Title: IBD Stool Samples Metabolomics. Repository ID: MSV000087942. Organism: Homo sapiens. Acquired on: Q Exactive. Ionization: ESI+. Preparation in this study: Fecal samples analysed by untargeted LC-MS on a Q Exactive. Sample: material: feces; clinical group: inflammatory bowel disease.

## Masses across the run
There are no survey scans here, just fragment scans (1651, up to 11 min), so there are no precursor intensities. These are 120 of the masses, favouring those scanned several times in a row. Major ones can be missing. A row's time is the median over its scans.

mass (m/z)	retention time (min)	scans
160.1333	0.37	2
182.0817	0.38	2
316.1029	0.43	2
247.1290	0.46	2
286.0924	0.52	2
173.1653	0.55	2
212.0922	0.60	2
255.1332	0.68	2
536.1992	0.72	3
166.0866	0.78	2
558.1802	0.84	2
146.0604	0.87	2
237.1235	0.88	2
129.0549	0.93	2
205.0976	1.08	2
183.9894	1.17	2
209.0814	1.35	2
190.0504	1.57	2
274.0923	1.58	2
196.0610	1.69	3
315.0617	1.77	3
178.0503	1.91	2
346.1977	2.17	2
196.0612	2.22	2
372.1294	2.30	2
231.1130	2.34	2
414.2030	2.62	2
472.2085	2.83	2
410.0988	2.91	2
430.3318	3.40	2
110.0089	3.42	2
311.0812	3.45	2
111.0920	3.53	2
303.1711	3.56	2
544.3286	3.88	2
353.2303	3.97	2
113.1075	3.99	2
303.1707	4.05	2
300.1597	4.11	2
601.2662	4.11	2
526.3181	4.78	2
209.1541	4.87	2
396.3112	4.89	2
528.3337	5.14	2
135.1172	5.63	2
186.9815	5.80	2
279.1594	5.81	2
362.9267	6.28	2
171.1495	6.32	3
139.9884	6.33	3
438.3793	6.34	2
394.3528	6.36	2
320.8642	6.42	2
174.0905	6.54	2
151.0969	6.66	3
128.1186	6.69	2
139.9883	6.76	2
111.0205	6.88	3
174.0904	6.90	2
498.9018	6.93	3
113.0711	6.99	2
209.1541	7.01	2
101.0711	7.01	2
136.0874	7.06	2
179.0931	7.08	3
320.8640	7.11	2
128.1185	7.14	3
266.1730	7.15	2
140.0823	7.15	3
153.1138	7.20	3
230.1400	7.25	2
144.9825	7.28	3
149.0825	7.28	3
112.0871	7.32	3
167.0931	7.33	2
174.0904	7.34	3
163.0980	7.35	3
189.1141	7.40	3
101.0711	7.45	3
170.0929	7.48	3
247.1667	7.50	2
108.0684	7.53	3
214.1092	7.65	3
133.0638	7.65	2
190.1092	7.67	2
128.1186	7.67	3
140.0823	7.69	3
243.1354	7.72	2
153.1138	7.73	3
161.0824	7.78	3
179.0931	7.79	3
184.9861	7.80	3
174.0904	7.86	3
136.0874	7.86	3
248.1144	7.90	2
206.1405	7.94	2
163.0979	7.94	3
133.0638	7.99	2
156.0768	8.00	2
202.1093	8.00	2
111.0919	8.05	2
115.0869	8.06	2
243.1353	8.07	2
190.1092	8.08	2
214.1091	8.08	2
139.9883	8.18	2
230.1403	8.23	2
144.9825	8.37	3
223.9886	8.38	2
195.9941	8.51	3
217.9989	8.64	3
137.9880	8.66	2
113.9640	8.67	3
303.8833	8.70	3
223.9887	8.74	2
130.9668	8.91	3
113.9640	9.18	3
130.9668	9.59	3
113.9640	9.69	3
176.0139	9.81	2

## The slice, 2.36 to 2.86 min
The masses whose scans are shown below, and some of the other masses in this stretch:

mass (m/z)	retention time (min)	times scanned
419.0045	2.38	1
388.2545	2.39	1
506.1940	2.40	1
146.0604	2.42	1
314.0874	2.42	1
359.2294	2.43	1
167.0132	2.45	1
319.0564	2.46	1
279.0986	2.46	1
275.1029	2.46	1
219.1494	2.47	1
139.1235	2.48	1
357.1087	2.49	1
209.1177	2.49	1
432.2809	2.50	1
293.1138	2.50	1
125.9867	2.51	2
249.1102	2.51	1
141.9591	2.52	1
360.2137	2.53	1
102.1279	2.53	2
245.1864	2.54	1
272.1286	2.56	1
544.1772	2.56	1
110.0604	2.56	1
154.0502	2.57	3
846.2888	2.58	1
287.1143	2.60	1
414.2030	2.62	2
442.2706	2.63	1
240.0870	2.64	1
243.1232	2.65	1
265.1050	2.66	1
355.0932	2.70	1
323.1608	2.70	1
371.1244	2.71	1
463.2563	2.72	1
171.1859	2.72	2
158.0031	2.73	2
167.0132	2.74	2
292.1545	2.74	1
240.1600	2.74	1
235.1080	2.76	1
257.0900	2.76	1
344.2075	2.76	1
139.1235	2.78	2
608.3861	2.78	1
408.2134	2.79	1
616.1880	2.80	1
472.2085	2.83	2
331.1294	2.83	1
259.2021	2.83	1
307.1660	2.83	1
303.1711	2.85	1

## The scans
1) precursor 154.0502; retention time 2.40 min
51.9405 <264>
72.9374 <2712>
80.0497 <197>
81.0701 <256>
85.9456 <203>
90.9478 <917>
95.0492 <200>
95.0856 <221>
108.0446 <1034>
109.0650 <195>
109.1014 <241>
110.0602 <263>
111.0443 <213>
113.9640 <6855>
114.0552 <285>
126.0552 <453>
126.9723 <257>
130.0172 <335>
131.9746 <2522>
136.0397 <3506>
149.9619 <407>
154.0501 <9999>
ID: C7H8NO3+; most likely C7H7NO3 as [M+H]+. No structure assigned.

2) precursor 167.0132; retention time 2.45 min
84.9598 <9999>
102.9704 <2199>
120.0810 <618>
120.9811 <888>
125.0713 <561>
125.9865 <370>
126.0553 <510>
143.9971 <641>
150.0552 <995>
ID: Likely inorganic or metal-containing ion.

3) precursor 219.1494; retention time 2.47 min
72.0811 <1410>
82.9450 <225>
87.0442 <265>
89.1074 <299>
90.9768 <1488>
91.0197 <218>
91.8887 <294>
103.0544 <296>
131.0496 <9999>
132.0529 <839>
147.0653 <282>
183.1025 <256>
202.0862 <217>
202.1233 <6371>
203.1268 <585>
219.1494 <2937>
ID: Tentatively Cinnamoyl putrescin, NCCCCNC(=O)C=Cc1ccccc1 (C13H18N2O, [M+H]+). Class: Cinnamic acids and derivatives.
Candidates for C13H18N2O [M+H]+, with the chance of each:
0.66 Cinnamoyl putrescin, NCCCCNC(=O)C=Cc1ccccc1
0.34 none of these
Annotated peaks:
72.0811 = C4H10N+
131.0496 = C9H7O+
202.1233 = C13H16NO+
219.1494 = precursor

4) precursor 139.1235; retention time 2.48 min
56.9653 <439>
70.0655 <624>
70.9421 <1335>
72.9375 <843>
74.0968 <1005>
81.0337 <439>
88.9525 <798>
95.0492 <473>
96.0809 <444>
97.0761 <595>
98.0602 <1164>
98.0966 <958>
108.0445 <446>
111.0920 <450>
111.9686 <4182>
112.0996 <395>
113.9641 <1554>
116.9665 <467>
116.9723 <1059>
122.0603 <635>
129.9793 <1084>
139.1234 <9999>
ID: Best ion formula, uncertain: C8H15N2+. The call may need more than this one scan.

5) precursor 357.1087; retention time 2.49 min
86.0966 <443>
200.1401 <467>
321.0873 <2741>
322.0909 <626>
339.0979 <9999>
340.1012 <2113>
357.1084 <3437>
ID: C18H17N2O6+; most likely C18H16N2O6 as [M+H]+. No structure assigned.
Annotated peaks:
321.0873 = C18H13N2O4+
339.0979 = C18H15N2O5+
357.1084 = precursor

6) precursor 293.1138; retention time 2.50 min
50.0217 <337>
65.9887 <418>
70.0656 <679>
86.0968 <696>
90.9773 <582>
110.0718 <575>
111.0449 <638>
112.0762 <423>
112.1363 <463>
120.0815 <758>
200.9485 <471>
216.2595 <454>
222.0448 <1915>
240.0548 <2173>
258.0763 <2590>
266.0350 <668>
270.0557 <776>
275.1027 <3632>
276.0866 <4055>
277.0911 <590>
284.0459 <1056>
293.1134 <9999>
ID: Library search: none. Formula candidates: C14H17N2O5+, score 0.97. The first would be C14H16N2O5 as [M+H]+. If C14H17N2O5+: fragment formulas: 276.0866 C14H14NO5+, 275.1027 C14H15N2O4+, 258.0763 C14H12NO4+, 120.0815 C8H10N+, 112.0762 C6H10NO+, 111.0449 C6H7O2+, 86.0968 C5H12N+, 70.0656 C4H8N+. Neutral losses: NH3 to 276.0866, H2O to 275.1027, H2O + NH3 to 258.0763.

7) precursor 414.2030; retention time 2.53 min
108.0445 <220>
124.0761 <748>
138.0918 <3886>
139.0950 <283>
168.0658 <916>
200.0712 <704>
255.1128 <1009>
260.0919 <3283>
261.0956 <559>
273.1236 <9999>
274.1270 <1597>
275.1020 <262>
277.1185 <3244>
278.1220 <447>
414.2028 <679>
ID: Best ion formula, uncertain: C22H28N3O5+. Another ion of the same compound would help confirm this.
Annotated peaks:
124.0761 = C7H10NO+
138.0918 = C8H12NO+
168.0658 = C8H10NO3+
200.0712 = C12H10NO2+
255.1128 = C15H15N2O2+
260.0919 = C14H14NO4+
273.1236 = C15H17N2O3+
277.1185 = C14H17N2O4+
414.2028 = precursor

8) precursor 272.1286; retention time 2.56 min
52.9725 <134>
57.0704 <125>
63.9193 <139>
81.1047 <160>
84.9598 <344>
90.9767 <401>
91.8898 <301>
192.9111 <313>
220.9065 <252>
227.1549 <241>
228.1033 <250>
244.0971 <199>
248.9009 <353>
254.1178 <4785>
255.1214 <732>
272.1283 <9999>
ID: C16H18NO3+; most likely C16H17NO3 as [M+H]+. No structure assigned.
Candidates for C16H17NO3 [M+H]+, with the chance of each:
0.14 CCn1cc(C(=O)O)c(=O)c2cc3c(cc21)CCCC3
0.06 O=c1oc2c3c4c(cc2cc1CO)CCCN4CCC3
0.04 Cc1cc(C)c2c(=O)c(C(=O)O)cn3c2c1CCC3C
0.76 none of these
Annotated peaks:
228.1033 = C14H14NO2+
244.0971 = C14H14NO3+
254.1178 = C16H16NO2+
272.1283 = precursor

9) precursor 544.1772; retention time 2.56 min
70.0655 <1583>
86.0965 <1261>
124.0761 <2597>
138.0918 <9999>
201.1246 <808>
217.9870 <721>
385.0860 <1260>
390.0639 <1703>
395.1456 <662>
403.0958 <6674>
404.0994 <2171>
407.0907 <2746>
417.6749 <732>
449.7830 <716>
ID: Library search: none. Formula: undetermined. By mass alone: 138.0918 C8H12NO+, 124.0761 C7H10NO+, 86.0965 C5H12N+, 70.0655 C4H8N+.

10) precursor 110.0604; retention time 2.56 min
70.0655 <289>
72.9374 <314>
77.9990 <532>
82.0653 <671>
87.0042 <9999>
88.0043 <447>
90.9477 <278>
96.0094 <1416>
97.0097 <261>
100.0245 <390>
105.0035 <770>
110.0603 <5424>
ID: The ion is C6H8NO+. This scan alone may not settle the call. Some main peaks are unassigned, so the spectrum may be mixed.

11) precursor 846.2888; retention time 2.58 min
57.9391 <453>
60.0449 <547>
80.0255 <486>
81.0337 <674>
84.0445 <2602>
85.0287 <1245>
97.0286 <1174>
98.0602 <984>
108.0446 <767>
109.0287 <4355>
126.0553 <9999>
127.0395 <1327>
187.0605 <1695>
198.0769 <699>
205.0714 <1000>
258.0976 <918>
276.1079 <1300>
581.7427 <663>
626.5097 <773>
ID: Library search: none. Formula: undetermined. By mass alone: 127.0395 C6H7O3+, 126.0553 C6H8NO2+, 109.0287 C6H5O2+, 108.0446 C6H6NO+, 98.0602 C5H8NO+, 97.0286 C5H5O2+, 85.0287 C4H5O2+, 84.0445 C4H6NO+, 81.0337 C5H5O+, 60.0449 C2H6NO+.

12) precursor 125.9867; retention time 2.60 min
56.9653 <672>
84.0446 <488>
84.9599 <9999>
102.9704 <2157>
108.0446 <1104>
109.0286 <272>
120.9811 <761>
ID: Reads as calcium adduct ion (CaC3H4NO2+).

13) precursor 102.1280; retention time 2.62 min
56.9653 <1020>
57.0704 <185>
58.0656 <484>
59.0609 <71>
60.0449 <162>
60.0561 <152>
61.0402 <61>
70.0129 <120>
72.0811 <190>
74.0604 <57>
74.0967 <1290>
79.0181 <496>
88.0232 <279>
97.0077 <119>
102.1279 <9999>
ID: Tentatively Triethylamine, CCN(CC)CC (C6H15N, [M+H]+). Class: Organonitrogen compounds.
Candidates for C6H15N [M+H]+, with the chance of each:
0.51 Triethylamine, CCN(CC)CC
0.49 none of these
Annotated peaks:
57.0704 = C4H9+
58.0656 = C3H8N+
72.0811 = C4H10N+
74.0967 = C4H12N+
102.1279 = precursor

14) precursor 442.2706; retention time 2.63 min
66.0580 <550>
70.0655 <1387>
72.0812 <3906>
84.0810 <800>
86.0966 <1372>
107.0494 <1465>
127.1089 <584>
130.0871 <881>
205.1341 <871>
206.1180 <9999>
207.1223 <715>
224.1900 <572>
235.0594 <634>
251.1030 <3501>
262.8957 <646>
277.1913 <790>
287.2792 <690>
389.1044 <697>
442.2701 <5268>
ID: Best ion formula, uncertain: C25H36N3O4+.
Annotated peaks:
70.0655 = C4H8N+
72.0812 = C4H10N+
84.0810 = C5H10N+
86.0966 = C5H12N+
107.0494 = C7H7O+
130.0871 = C6H12NO2+
205.1341 = C12H17N2O+
206.1180 = C12H16NO2+
251.1030 = C12H15N2O4+
277.1913 = C16H25N2O2+
442.2701 = precursor

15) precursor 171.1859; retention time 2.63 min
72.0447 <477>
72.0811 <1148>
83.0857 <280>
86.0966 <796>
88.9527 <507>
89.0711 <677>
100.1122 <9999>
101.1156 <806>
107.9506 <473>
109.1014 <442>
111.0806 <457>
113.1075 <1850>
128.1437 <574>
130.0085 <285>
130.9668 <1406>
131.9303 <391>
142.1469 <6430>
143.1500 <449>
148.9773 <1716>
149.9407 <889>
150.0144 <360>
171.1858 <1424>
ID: C10H23N2+; most likely C10H22N2 as [M+H]+. No structure assigned.
Candidates for C10H22N2 [M+H]+, with the chance of each:
0.17 N,N,N',N'-tetraethylethene-1,2-diamine, CCN(C=CN(CC)CC)CC
0.83 none of these
Annotated peaks:
72.0811 = C4H10N+
86.0966 = C5H12N+
100.1122 = C6H14N+
113.1075 = C6H13N2+
128.1437 = C8H18N+
171.1858 = precursor

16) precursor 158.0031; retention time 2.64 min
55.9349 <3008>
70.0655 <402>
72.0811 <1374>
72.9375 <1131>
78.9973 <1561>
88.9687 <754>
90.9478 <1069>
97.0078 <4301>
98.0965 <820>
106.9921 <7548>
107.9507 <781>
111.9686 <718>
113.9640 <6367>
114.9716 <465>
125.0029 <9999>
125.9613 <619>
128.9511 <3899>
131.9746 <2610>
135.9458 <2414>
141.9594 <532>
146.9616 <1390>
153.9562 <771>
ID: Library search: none. Formula: undetermined.

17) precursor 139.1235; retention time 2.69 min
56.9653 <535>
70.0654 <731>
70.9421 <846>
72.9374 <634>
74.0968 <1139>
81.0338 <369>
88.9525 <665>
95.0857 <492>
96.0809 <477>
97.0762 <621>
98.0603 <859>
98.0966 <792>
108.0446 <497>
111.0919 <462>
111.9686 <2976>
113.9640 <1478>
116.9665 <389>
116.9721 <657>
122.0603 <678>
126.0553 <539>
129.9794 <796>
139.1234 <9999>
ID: Best ion formula, uncertain: C8H15N2+. The call may need more than this one scan.

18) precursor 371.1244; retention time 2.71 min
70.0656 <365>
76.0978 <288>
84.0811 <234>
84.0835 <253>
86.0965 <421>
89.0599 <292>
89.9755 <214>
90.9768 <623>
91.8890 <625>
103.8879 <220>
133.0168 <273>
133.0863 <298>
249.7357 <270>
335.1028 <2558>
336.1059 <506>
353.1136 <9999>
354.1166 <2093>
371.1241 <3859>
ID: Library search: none. Formula candidates: C19H19N2O6+, score 0.88. The first would be C19H18N2O6 as [M+H]+. If C19H19N2O6+: fragments: 353.1136 C19H17N2O5+, 335.1028 C19H15N2O4+, 86.0965 C5H12N+. Neutral losses: H2O to 353.1136, 2 H2O to 335.1028.

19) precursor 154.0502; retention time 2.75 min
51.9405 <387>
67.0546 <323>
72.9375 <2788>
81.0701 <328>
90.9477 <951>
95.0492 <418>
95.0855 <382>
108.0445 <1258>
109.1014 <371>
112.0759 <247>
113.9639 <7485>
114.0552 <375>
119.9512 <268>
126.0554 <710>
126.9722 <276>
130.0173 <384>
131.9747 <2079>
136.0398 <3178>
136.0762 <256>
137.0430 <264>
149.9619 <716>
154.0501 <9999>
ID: C7H8NO3+; most likely C7H7NO3 as [M+H]+. No structure assigned.

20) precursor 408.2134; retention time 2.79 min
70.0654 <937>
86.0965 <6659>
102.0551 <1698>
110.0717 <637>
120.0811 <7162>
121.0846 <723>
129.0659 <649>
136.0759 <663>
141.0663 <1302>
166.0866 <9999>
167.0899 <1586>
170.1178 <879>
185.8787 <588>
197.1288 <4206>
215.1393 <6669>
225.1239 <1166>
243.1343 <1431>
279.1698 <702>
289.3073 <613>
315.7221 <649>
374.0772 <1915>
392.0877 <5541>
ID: [M+H]+ of C20H29N3O6; a weak lead is Glu-Ile-Phe, CCC(C)C(NC(=O)C(N)CCC(=O)O)C(=O)NC(Cc1ccccc1)C(=O)O or something close to it. Class: Polypeptides.
Annotated peaks:
70.0654 = C4H8N+
86.0965 = C5H12N+
102.0551 = C4H8NO2+
110.0717 = C5H8N3+
120.0811 = C8H10N+
129.0659 = C5H9N2O2+
136.0759 = C8H10NO+
141.0663 = C6H9N2O2+
166.0866 = C9H12NO2+
170.1178 = C9H16NO2+
197.1288 = C10H17N2O2+
215.1393 = C10H19N2O3+
225.1239 = C11H17N2O3+
243.1343 = C11H19N2O4+

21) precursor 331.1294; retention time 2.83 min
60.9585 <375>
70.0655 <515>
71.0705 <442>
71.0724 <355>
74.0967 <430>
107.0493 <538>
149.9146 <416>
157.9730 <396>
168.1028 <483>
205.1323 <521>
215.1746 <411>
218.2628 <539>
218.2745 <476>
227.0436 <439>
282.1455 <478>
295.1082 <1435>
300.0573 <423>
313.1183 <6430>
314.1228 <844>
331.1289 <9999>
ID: Best ion formula, uncertain: C17H19N2O5+.
Annotated peaks:
70.0655 = C4H8N+
74.0967 = C4H12N+
107.0493 = C7H7O+
168.1028 = C9H14NO2+
295.1082 = C17H15N2O3+
313.1183 = C17H17N2O4+
331.1289 = precursor

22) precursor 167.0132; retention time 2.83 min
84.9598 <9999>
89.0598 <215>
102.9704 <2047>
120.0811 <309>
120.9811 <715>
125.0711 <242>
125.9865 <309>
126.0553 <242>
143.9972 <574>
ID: Likely inorganic or metal-containing ion.

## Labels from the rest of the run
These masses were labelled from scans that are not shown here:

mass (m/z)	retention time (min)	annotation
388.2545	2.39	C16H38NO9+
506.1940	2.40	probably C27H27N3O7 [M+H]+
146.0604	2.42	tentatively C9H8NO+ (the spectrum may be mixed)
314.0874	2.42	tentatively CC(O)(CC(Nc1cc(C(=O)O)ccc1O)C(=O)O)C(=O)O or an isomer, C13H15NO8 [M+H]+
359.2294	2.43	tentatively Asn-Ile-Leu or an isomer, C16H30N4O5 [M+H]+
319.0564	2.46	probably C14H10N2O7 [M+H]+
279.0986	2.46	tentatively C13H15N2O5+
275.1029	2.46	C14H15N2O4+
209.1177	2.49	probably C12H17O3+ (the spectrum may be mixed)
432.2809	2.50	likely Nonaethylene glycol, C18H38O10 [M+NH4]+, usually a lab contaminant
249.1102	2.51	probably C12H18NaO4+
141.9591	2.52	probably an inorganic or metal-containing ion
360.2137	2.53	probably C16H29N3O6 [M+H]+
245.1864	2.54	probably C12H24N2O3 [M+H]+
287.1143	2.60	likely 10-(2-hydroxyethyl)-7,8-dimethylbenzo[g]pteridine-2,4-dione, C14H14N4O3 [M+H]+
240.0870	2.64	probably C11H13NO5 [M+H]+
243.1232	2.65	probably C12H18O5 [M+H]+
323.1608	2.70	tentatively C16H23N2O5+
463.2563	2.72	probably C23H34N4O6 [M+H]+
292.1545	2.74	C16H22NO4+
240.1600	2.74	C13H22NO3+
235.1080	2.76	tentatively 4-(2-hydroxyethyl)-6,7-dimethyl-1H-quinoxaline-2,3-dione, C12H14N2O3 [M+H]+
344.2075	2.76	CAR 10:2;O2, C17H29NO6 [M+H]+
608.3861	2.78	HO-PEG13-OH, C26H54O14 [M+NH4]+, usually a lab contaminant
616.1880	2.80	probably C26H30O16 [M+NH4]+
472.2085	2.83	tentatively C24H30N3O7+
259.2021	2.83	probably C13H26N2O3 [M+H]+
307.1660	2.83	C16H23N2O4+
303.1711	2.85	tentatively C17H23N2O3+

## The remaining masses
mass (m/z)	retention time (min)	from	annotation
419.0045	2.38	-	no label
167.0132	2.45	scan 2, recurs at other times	probably an inorganic or metal-containing ion (perhaps background, or a peak's tail)
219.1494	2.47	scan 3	tentatively Cinnamoyl putrescin, C13H18N2O [M+H]+
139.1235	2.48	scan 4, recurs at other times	tentatively C8H15N2+ (perhaps background, or a peak's tail)
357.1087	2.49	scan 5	probably C18H16N2O6 [M+H]+
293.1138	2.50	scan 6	no label
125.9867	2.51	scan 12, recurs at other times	probably a calcium adduct ion (perhaps background, or a peak's tail)
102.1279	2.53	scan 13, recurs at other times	tentatively Triethylamine, C6H15N [M+H]+, usually a lab contaminant (perhaps background, or a peak's tail)
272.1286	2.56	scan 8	probably C16H17NO3 [M+H]+
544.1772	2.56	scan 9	no label
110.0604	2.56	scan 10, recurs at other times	probably C6H8NO+ (the spectrum may be mixed) (perhaps background, or a peak's tail)
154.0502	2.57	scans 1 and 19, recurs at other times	probably C7H7NO3 [M+H]+ (perhaps background, or a peak's tail)
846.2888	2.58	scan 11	no label
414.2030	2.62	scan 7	tentatively C22H28N3O5+
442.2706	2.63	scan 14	tentatively C25H36N3O4+
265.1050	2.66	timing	probably [M+Na]+ of the molecule that gives 243.1232 (C12H18O5)
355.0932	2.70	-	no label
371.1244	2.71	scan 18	no label
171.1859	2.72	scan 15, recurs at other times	probably C10H22N2 [M+H]+ (perhaps background, or a peak's tail)
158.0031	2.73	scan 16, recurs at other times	no label (perhaps background, or a peak's tail)
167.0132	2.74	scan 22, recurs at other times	probably an inorganic or metal-containing ion (perhaps background, or a peak's tail)
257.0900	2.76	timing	probably [M+Na]+ of the molecule that gives 235.1080 (C12H14N2O3)
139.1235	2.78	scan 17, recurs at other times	tentatively C8H15N2+ (perhaps background, or a peak's tail)
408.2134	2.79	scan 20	tentatively Glu-Ile-Phe or an isomer, C20H29N3O6 [M+H]+
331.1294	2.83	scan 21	tentatively C17H19N2O5+

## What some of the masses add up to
- At 2.65 min, 2 masses probably come from one molecule, C12H18O5: 243.1232 [M+H]+ and 265.1050 [M+Na]+.
- At 2.76 min, 2 masses probably come from one molecule, tentatively 4-(2-hydroxyethyl)-6,7-dimethyl-1H-quinoxaline-2,3-dione (C12H14N2O3): 235.1080 [M+H]+ and 257.0900 [M+Na]+.